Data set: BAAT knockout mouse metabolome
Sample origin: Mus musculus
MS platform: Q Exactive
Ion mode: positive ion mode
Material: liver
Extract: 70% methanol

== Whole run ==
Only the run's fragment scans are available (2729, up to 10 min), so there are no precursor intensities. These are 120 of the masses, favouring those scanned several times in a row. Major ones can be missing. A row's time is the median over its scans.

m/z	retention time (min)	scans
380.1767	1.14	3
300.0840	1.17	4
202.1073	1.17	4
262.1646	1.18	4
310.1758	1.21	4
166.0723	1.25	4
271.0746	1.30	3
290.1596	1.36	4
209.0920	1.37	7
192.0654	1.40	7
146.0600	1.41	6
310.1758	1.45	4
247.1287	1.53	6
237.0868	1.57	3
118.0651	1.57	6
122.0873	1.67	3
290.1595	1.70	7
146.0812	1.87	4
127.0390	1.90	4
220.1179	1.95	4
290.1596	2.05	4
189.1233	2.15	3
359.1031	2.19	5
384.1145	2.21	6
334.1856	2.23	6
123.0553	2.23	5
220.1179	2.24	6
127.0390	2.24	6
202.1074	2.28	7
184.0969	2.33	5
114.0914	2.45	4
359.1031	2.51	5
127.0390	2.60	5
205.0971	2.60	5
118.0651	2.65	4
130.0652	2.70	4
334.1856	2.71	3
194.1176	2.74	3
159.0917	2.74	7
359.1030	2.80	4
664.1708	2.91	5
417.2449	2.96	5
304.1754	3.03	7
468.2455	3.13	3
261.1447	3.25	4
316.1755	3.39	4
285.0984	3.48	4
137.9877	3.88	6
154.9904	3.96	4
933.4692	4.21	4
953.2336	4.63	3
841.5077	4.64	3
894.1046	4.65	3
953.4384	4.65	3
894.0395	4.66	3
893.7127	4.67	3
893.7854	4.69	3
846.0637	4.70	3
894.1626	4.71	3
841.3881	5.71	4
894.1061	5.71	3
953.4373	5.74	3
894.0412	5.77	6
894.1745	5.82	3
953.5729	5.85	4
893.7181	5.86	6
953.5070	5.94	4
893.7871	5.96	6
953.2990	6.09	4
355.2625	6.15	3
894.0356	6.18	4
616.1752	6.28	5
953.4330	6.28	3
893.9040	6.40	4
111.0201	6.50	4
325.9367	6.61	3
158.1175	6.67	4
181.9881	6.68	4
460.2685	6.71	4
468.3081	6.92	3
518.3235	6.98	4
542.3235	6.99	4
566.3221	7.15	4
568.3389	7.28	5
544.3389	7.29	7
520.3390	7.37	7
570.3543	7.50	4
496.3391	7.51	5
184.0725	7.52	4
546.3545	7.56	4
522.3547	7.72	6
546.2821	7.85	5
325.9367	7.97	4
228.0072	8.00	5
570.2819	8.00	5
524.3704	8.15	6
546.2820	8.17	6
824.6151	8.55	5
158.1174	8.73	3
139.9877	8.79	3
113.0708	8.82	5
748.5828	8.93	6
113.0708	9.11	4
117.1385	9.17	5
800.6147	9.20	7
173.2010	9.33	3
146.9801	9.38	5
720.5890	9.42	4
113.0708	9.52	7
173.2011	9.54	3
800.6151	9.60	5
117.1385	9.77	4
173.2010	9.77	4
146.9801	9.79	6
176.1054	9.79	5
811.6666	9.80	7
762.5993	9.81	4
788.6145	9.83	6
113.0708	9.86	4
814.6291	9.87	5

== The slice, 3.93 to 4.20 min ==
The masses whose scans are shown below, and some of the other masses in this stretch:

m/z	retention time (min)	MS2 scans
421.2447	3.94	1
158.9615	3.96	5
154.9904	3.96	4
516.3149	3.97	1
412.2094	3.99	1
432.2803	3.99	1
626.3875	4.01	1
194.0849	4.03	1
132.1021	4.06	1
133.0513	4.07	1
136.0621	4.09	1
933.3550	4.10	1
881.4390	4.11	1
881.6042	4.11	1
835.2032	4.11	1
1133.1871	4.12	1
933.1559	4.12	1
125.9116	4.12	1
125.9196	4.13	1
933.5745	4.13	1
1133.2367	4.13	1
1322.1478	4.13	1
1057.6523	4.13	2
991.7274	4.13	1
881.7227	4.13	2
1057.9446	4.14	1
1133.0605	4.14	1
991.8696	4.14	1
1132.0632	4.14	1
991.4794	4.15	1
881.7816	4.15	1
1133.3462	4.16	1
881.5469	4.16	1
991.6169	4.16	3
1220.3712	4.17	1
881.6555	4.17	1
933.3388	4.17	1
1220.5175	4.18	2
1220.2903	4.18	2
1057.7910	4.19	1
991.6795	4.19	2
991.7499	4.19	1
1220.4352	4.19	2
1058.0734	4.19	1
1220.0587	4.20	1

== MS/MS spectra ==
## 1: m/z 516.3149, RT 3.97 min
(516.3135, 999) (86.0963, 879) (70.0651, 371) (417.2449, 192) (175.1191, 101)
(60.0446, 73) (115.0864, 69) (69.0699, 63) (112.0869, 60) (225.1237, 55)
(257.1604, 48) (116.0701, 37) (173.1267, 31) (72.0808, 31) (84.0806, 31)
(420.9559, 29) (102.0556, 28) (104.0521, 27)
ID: Ion C22H42N7O7+, likely [M+H]+ of C22H41N7O7; structure open.
Assigned peaks: 60.0446 C2H6NO+; 69.0699 C5H9+; 70.0651 C4H8N+; 86.0963 C5H12N+; 112.0869 C5H10N3+; 115.0864 C5H11N2O+; 116.0701 C5H10NO2+; 175.1191 C6H15N4O2+; 225.1237 C11H17N2O3+; 257.1604 C11H21N4O3+; 417.2449 C17H33N6O6+ loss of C5H9NO; 516.3135 precursor

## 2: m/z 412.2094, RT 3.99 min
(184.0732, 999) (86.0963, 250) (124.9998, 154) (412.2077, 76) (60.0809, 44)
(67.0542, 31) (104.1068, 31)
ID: A weak lead: LPC 9:1;O, C17H34NO8P, [M+H]+.
Assigned peaks: 60.0809 C3H10N+; 86.0963 C5H12N+; 124.9998 C2H6O4P+; 184.0732 C5H15NO4P+; 412.2077 precursor

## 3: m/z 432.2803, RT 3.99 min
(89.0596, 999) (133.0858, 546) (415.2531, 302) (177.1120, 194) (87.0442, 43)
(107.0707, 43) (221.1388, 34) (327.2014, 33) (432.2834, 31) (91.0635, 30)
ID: Likely Nonaethylene glycol, OCCOCCOCCOCCOCCOCCOCCOCCOCCO (C18H38O10, [M+NH4]+). Class: Organooxygen compounds.
Candidates for C18H38O10 [M+NH4]+, with the chance of each: Nonaethylene glycol, OCCOCCOCCOCCOCCOCCOCCOCCOCCO, p=0.88; none of these, p=0.12
Assigned peaks: 87.0442 C4H7O2+; 89.0596 C4H9O2+ (piece *CCOCCO); 107.0707 C4H11O3+ (piece *OCCOCCO); 133.0858 C6H13O3+ (piece *CCOCCOCCO); 177.1120 C8H17O4+ (piece *CCOCCOCCOCCO); 415.2531 C18H39O10+ loss of NH3; 432.2834 precursor

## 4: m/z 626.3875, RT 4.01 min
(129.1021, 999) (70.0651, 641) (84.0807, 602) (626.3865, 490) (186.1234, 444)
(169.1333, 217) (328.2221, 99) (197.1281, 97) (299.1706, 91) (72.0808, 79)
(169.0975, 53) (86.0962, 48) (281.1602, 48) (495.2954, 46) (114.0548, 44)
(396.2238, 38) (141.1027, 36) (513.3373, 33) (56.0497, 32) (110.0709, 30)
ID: Ion C29H52N7O8+, likely [M+H]+ of C29H51N7O8; structure open.
Assigned peaks: 70.0651 C4H8N+; 72.0808 C4H10N+; 84.0807 C5H10N+; 86.0962 C5H12N+; 114.0548 C5H8NO2+; 169.0975 C8H13N2O2+; 169.1333 C9H17N2O+; 186.1234 C8H16N3O2+; 197.1281 C10H17N2O2+; 328.2221 C16H30N3O4+; 626.3865 precursor

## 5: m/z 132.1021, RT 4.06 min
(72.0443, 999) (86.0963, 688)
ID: Tentatively Leucine, CC(C)CC(N)C(=O)O or a related isomer (C6H13NO2, [M+H]+). Class: Carboxylic acids and derivatives.
Assigned peaks: 72.0443 C3H6NO+ loss of C3H8O; 86.0963 C5H12N+ loss of CH2O2

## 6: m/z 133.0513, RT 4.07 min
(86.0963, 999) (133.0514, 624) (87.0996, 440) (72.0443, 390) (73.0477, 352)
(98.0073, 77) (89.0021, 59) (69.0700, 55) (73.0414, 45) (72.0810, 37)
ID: Low-mass fragments fit 72.0443 C3H6NO+, 69.0700 C5H9+.

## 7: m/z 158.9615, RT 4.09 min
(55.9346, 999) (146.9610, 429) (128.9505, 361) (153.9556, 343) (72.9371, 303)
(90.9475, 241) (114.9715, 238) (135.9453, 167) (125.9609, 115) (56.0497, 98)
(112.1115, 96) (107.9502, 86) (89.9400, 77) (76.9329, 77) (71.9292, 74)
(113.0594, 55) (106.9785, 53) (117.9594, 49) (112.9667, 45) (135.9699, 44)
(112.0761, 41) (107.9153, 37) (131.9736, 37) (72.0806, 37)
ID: Reads as salt cluster ion.

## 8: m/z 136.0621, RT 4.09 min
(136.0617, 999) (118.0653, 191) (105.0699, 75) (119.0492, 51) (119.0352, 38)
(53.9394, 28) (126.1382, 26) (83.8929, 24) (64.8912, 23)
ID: Composition C5H6N5+; not identified further.

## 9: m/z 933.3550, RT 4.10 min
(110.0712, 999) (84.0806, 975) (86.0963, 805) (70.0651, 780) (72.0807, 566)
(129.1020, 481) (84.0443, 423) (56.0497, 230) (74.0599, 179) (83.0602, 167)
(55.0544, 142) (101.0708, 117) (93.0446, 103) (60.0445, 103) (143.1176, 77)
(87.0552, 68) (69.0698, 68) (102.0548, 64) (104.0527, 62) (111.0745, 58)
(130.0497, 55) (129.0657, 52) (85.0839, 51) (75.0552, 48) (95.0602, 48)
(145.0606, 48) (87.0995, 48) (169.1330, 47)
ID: Low-mass fragments fit 143.1176 C7H15N2O+, 130.0497 C5H8NO3+, 129.0657 C5H9N2O2+, 110.0712 C5H8N3+, 102.0548 C4H8NO2+, 101.0708 C4H9N2O+, 93.0446 C5H5N2+, 87.0552 C3H7N2O+, 86.0963 C5H12N+, 84.0806 C5H10N+, 84.0443 C4H6NO+, 83.0602 C4H7N2+, 74.0599 C3H8NO+, 72.0807 C4H10N+, 70.0651 C4H8N+, 69.0698 C5H9+, 60.0445 C2H6NO+, 56.0497 C3H6N+, 55.0544 C4H7+.

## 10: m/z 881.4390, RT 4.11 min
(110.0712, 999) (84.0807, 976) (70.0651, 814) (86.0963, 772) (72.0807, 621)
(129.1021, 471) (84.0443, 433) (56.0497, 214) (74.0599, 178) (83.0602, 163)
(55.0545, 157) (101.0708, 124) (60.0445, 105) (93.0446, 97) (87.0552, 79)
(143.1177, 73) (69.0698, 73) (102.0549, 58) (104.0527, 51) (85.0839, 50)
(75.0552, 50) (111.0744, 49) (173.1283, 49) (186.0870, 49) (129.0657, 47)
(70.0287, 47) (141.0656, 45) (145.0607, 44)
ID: Low-mass fragments fit 143.1177 C7H15N2O+, 110.0712 C5H8N3+, 102.0549 C4H8NO2+, 101.0708 C4H9N2O+, 93.0446 C5H5N2+, 87.0552 C3H7N2O+, 86.0963 C5H12N+, 84.0807 C5H10N+, 84.0443 C4H6NO+, 83.0602 C4H7N2+, 75.0552 C2H7N2O+, 74.0599 C3H8NO+, 72.0807 C4H10N+, 70.0651 C4H8N+, 69.0698 C5H9+, 60.0445 C2H6NO+, 56.0497 C3H6N+, 55.0545 C4H7+.

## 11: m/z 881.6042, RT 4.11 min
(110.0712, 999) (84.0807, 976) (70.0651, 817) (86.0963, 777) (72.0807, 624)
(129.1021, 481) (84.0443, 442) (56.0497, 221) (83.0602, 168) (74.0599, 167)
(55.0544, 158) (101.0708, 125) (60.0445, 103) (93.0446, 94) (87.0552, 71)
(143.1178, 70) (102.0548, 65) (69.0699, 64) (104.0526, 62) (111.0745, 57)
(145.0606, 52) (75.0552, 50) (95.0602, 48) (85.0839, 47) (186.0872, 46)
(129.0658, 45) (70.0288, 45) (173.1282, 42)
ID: Tentative composition C44H81N8O10+. Another ion of the same compound would help confirm this.
Assigned peaks: 55.0544 C4H7+; 56.0497 C3H6N+; 60.0445 C2H6NO+; 69.0699 C5H9+; 70.0288 C3H4NO+; 70.0651 C4H8N+; 72.0807 C4H10N+; 74.0599 C3H8NO+; 75.0552 C2H7N2O+; 83.0602 C4H7N2+; 84.0443 C4H6NO+; 84.0807 C5H10N+; 86.0963 C5H12N+; 87.0552 C3H7N2O+; 93.0446 C5H5N2+; 95.0602 C5H7N2+; 101.0708 C4H9N2O+; 102.0548 C4H8NO2+; 110.0712 C5H8N3+; 129.0658 C5H9N2O2+; 143.1178 C7H15N2O+; 145.0606 C5H9N2O3+; 173.1282 C8H17N2O2+; 186.0872 C7H12N3O3+

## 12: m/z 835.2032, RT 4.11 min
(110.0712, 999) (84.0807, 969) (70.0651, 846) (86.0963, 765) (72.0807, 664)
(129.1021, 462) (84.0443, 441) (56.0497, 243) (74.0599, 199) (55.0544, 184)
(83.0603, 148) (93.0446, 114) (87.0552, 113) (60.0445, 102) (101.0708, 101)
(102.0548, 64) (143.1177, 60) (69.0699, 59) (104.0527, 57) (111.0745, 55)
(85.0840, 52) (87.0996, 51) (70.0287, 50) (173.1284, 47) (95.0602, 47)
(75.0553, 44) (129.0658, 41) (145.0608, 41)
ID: Low-mass fragments fit 143.1177 C7H15N2O+, 110.0712 C5H8N3+, 102.0548 C4H8NO2+, 101.0708 C4H9N2O+, 93.0446 C5H5N2+, 87.0552 C3H7N2O+, 86.0963 C5H12N+, 84.0807 C5H10N+, 84.0443 C4H6NO+, 83.0603 C4H7N2+, 74.0599 C3H8NO+, 72.0807 C4H10N+, 70.0651 C4H8N+, 70.0287 C3H4NO+, 69.0699 C5H9+, 60.0445 C2H6NO+, 56.0497 C3H6N+, 55.0544 C4H7+.

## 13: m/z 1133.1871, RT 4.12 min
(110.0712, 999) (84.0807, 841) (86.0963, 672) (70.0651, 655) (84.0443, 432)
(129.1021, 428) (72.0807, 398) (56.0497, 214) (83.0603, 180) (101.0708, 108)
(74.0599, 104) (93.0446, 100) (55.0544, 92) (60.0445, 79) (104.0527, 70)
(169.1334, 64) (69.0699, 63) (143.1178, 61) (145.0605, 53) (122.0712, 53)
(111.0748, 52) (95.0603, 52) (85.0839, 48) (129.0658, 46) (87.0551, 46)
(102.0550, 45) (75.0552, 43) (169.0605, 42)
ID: Low-mass fragments fit 169.1334 C9H17N2O+, 145.0605 C5H9N2O3+, 143.1178 C7H15N2O+, 122.0712 C6H8N3+, 110.0712 C5H8N3+, 101.0708 C4H9N2O+, 95.0603 C5H7N2+, 93.0446 C5H5N2+, 86.0963 C5H12N+, 84.0807 C5H10N+, 84.0443 C4H6NO+, 83.0603 C4H7N2+, 74.0599 C3H8NO+, 72.0807 C4H10N+, 70.0651 C4H8N+, 69.0699 C5H9+, 60.0445 C2H6NO+, 56.0497 C3H6N+, 55.0544 C4H7+.

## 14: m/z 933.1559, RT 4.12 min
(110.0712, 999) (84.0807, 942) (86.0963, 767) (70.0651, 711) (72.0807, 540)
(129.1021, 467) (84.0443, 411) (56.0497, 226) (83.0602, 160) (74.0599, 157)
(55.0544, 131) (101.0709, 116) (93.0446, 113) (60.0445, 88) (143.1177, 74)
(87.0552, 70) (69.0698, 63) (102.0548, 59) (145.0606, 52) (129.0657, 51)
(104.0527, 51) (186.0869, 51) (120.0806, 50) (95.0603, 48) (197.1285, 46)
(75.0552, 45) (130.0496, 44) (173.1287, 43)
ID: Low-mass fragments fit 145.0606 C5H9N2O3+, 143.1177 C7H15N2O+, 129.0657 C5H9N2O2+, 110.0712 C5H8N3+, 102.0548 C4H8NO2+, 101.0709 C4H9N2O+, 93.0446 C5H5N2+, 87.0552 C3H7N2O+, 86.0963 C5H12N+, 84.0807 C5H10N+, 84.0443 C4H6NO+, 83.0602 C4H7N2+, 74.0599 C3H8NO+, 72.0807 C4H10N+, 70.0651 C4H8N+, 69.0698 C5H9+, 60.0445 C2H6NO+, 56.0497 C3H6N+, 55.0544 C4H7+.

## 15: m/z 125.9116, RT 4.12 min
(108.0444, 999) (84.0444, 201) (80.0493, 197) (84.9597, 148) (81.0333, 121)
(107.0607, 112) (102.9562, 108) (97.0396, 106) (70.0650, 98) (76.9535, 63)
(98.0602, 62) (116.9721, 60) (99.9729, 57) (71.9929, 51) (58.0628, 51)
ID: Unknown.

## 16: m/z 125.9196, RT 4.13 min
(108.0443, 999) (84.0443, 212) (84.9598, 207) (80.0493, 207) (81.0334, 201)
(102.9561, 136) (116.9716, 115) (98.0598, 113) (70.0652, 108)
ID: No confident match or formula.

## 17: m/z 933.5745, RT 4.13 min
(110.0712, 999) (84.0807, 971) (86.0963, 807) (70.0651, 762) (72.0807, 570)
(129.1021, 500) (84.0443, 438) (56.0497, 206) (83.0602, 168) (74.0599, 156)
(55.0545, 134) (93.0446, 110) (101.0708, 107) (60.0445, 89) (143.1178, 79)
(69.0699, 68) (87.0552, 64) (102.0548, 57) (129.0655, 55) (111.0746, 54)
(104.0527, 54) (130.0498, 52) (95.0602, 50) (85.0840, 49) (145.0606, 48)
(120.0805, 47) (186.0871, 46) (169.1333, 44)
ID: Low-mass fragments fit 143.1178 C7H15N2O+, 130.0498 C5H8NO3+, 129.0655 C5H9N2O2+, 110.0712 C5H8N3+, 102.0548 C4H8NO2+, 101.0708 C4H9N2O+, 93.0446 C5H5N2+, 87.0552 C3H7N2O+, 86.0963 C5H12N+, 84.0807 C5H10N+, 84.0443 C4H6NO+, 83.0602 C4H7N2+, 74.0599 C3H8NO+, 72.0807 C4H10N+, 70.0651 C4H8N+, 69.0699 C5H9+, 60.0445 C2H6NO+, 56.0497 C3H6N+, 55.0545 C4H7+.

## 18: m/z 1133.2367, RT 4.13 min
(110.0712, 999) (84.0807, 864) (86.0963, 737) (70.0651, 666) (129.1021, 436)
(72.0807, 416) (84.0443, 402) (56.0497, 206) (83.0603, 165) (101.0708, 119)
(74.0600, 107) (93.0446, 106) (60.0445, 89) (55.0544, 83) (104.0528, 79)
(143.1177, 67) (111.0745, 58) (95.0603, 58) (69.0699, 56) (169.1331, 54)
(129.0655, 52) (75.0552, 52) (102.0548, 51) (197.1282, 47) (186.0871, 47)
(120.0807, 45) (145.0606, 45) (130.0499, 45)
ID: Low-mass fragments fit 143.1177 C7H15N2O+, 129.0655 C5H9N2O2+, 110.0712 C5H8N3+, 102.0548 C4H8NO2+, 101.0708 C4H9N2O+, 95.0603 C5H7N2+, 93.0446 C5H5N2+, 86.0963 C5H12N+, 84.0807 C5H10N+, 84.0443 C4H6NO+, 83.0603 C4H7N2+, 75.0552 C2H7N2O+, 74.0600 C3H8NO+, 72.0807 C4H10N+, 70.0651 C4H8N+, 69.0699 C5H9+, 60.0445 C2H6NO+, 56.0497 C3H6N+, 55.0544 C4H7+.

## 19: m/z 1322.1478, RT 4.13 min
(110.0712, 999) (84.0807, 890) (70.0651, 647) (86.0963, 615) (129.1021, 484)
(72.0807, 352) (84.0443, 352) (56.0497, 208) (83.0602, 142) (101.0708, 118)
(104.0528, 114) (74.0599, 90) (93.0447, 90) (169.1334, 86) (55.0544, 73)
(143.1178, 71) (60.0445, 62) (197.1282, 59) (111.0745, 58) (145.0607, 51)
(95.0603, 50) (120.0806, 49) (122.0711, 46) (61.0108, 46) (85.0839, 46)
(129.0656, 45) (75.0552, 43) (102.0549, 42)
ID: Low-mass fragments fit 169.1334 C9H17N2O+, 145.0607 C5H9N2O3+, 143.1178 C7H15N2O+, 110.0712 C5H8N3+, 101.0708 C4H9N2O+, 93.0447 C5H5N2+, 86.0963 C5H12N+, 84.0807 C5H10N+, 84.0443 C4H6NO+, 83.0602 C4H7N2+, 74.0599 C3H8NO+, 72.0807 C4H10N+, 70.0651 C4H8N+, 60.0445 C2H6NO+, 56.0497 C3H6N+, 55.0544 C4H7+.

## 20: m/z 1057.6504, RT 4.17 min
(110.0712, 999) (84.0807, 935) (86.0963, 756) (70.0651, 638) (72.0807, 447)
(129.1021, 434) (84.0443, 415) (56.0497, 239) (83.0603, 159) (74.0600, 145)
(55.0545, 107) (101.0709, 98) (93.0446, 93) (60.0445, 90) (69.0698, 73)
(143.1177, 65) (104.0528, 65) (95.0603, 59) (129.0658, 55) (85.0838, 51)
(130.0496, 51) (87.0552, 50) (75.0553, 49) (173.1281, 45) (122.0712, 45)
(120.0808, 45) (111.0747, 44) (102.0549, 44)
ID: Low-mass fragments fit 143.1177 C7H15N2O+, 130.0496 C5H8NO3+, 129.0658 C5H9N2O2+, 110.0712 C5H8N3+, 101.0709 C4H9N2O+, 95.0603 C5H7N2+, 93.0446 C5H5N2+, 86.0963 C5H12N+, 84.0807 C5H10N+, 84.0443 C4H6NO+, 83.0603 C4H7N2+, 74.0600 C3H8NO+, 72.0807 C4H10N+, 70.0651 C4H8N+, 69.0698 C5H9+, 60.0445 C2H6NO+, 56.0497 C3H6N+, 55.0545 C4H7+.

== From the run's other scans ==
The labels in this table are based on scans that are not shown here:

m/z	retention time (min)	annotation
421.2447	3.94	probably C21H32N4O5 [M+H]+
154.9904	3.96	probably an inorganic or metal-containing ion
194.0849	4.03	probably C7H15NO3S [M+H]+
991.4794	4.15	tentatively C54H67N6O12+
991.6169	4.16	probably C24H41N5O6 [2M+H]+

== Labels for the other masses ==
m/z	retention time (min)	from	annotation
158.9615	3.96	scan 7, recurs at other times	probably a salt cluster ion (perhaps background, or a peak's tail)
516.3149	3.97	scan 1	probably C22H41N7O7 [M+H]+
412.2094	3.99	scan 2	tentatively LPC 9:1;O, C17H34NO8P [M+H]+
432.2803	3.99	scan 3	likely Nonaethylene glycol, C18H38O10 [M+NH4]+, usually a lab contaminant
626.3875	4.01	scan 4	probably C29H51N7O8 [M+H]+
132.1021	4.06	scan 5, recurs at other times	tentatively Leucine or an isomer, C6H13NO2 [M+H]+ (perhaps background, or a peak's tail)
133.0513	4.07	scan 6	no label
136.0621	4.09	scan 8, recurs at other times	probably C5H6N5+ (perhaps background, or a peak's tail)
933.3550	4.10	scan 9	no label
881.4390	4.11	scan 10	no label
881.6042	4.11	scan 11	tentatively C44H81N8O10+
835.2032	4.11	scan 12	no label
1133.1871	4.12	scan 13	no label
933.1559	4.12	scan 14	no label
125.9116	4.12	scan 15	no label
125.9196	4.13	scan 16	no label
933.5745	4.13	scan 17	no label
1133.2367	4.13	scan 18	no label
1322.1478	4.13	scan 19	no label
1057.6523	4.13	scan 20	no label
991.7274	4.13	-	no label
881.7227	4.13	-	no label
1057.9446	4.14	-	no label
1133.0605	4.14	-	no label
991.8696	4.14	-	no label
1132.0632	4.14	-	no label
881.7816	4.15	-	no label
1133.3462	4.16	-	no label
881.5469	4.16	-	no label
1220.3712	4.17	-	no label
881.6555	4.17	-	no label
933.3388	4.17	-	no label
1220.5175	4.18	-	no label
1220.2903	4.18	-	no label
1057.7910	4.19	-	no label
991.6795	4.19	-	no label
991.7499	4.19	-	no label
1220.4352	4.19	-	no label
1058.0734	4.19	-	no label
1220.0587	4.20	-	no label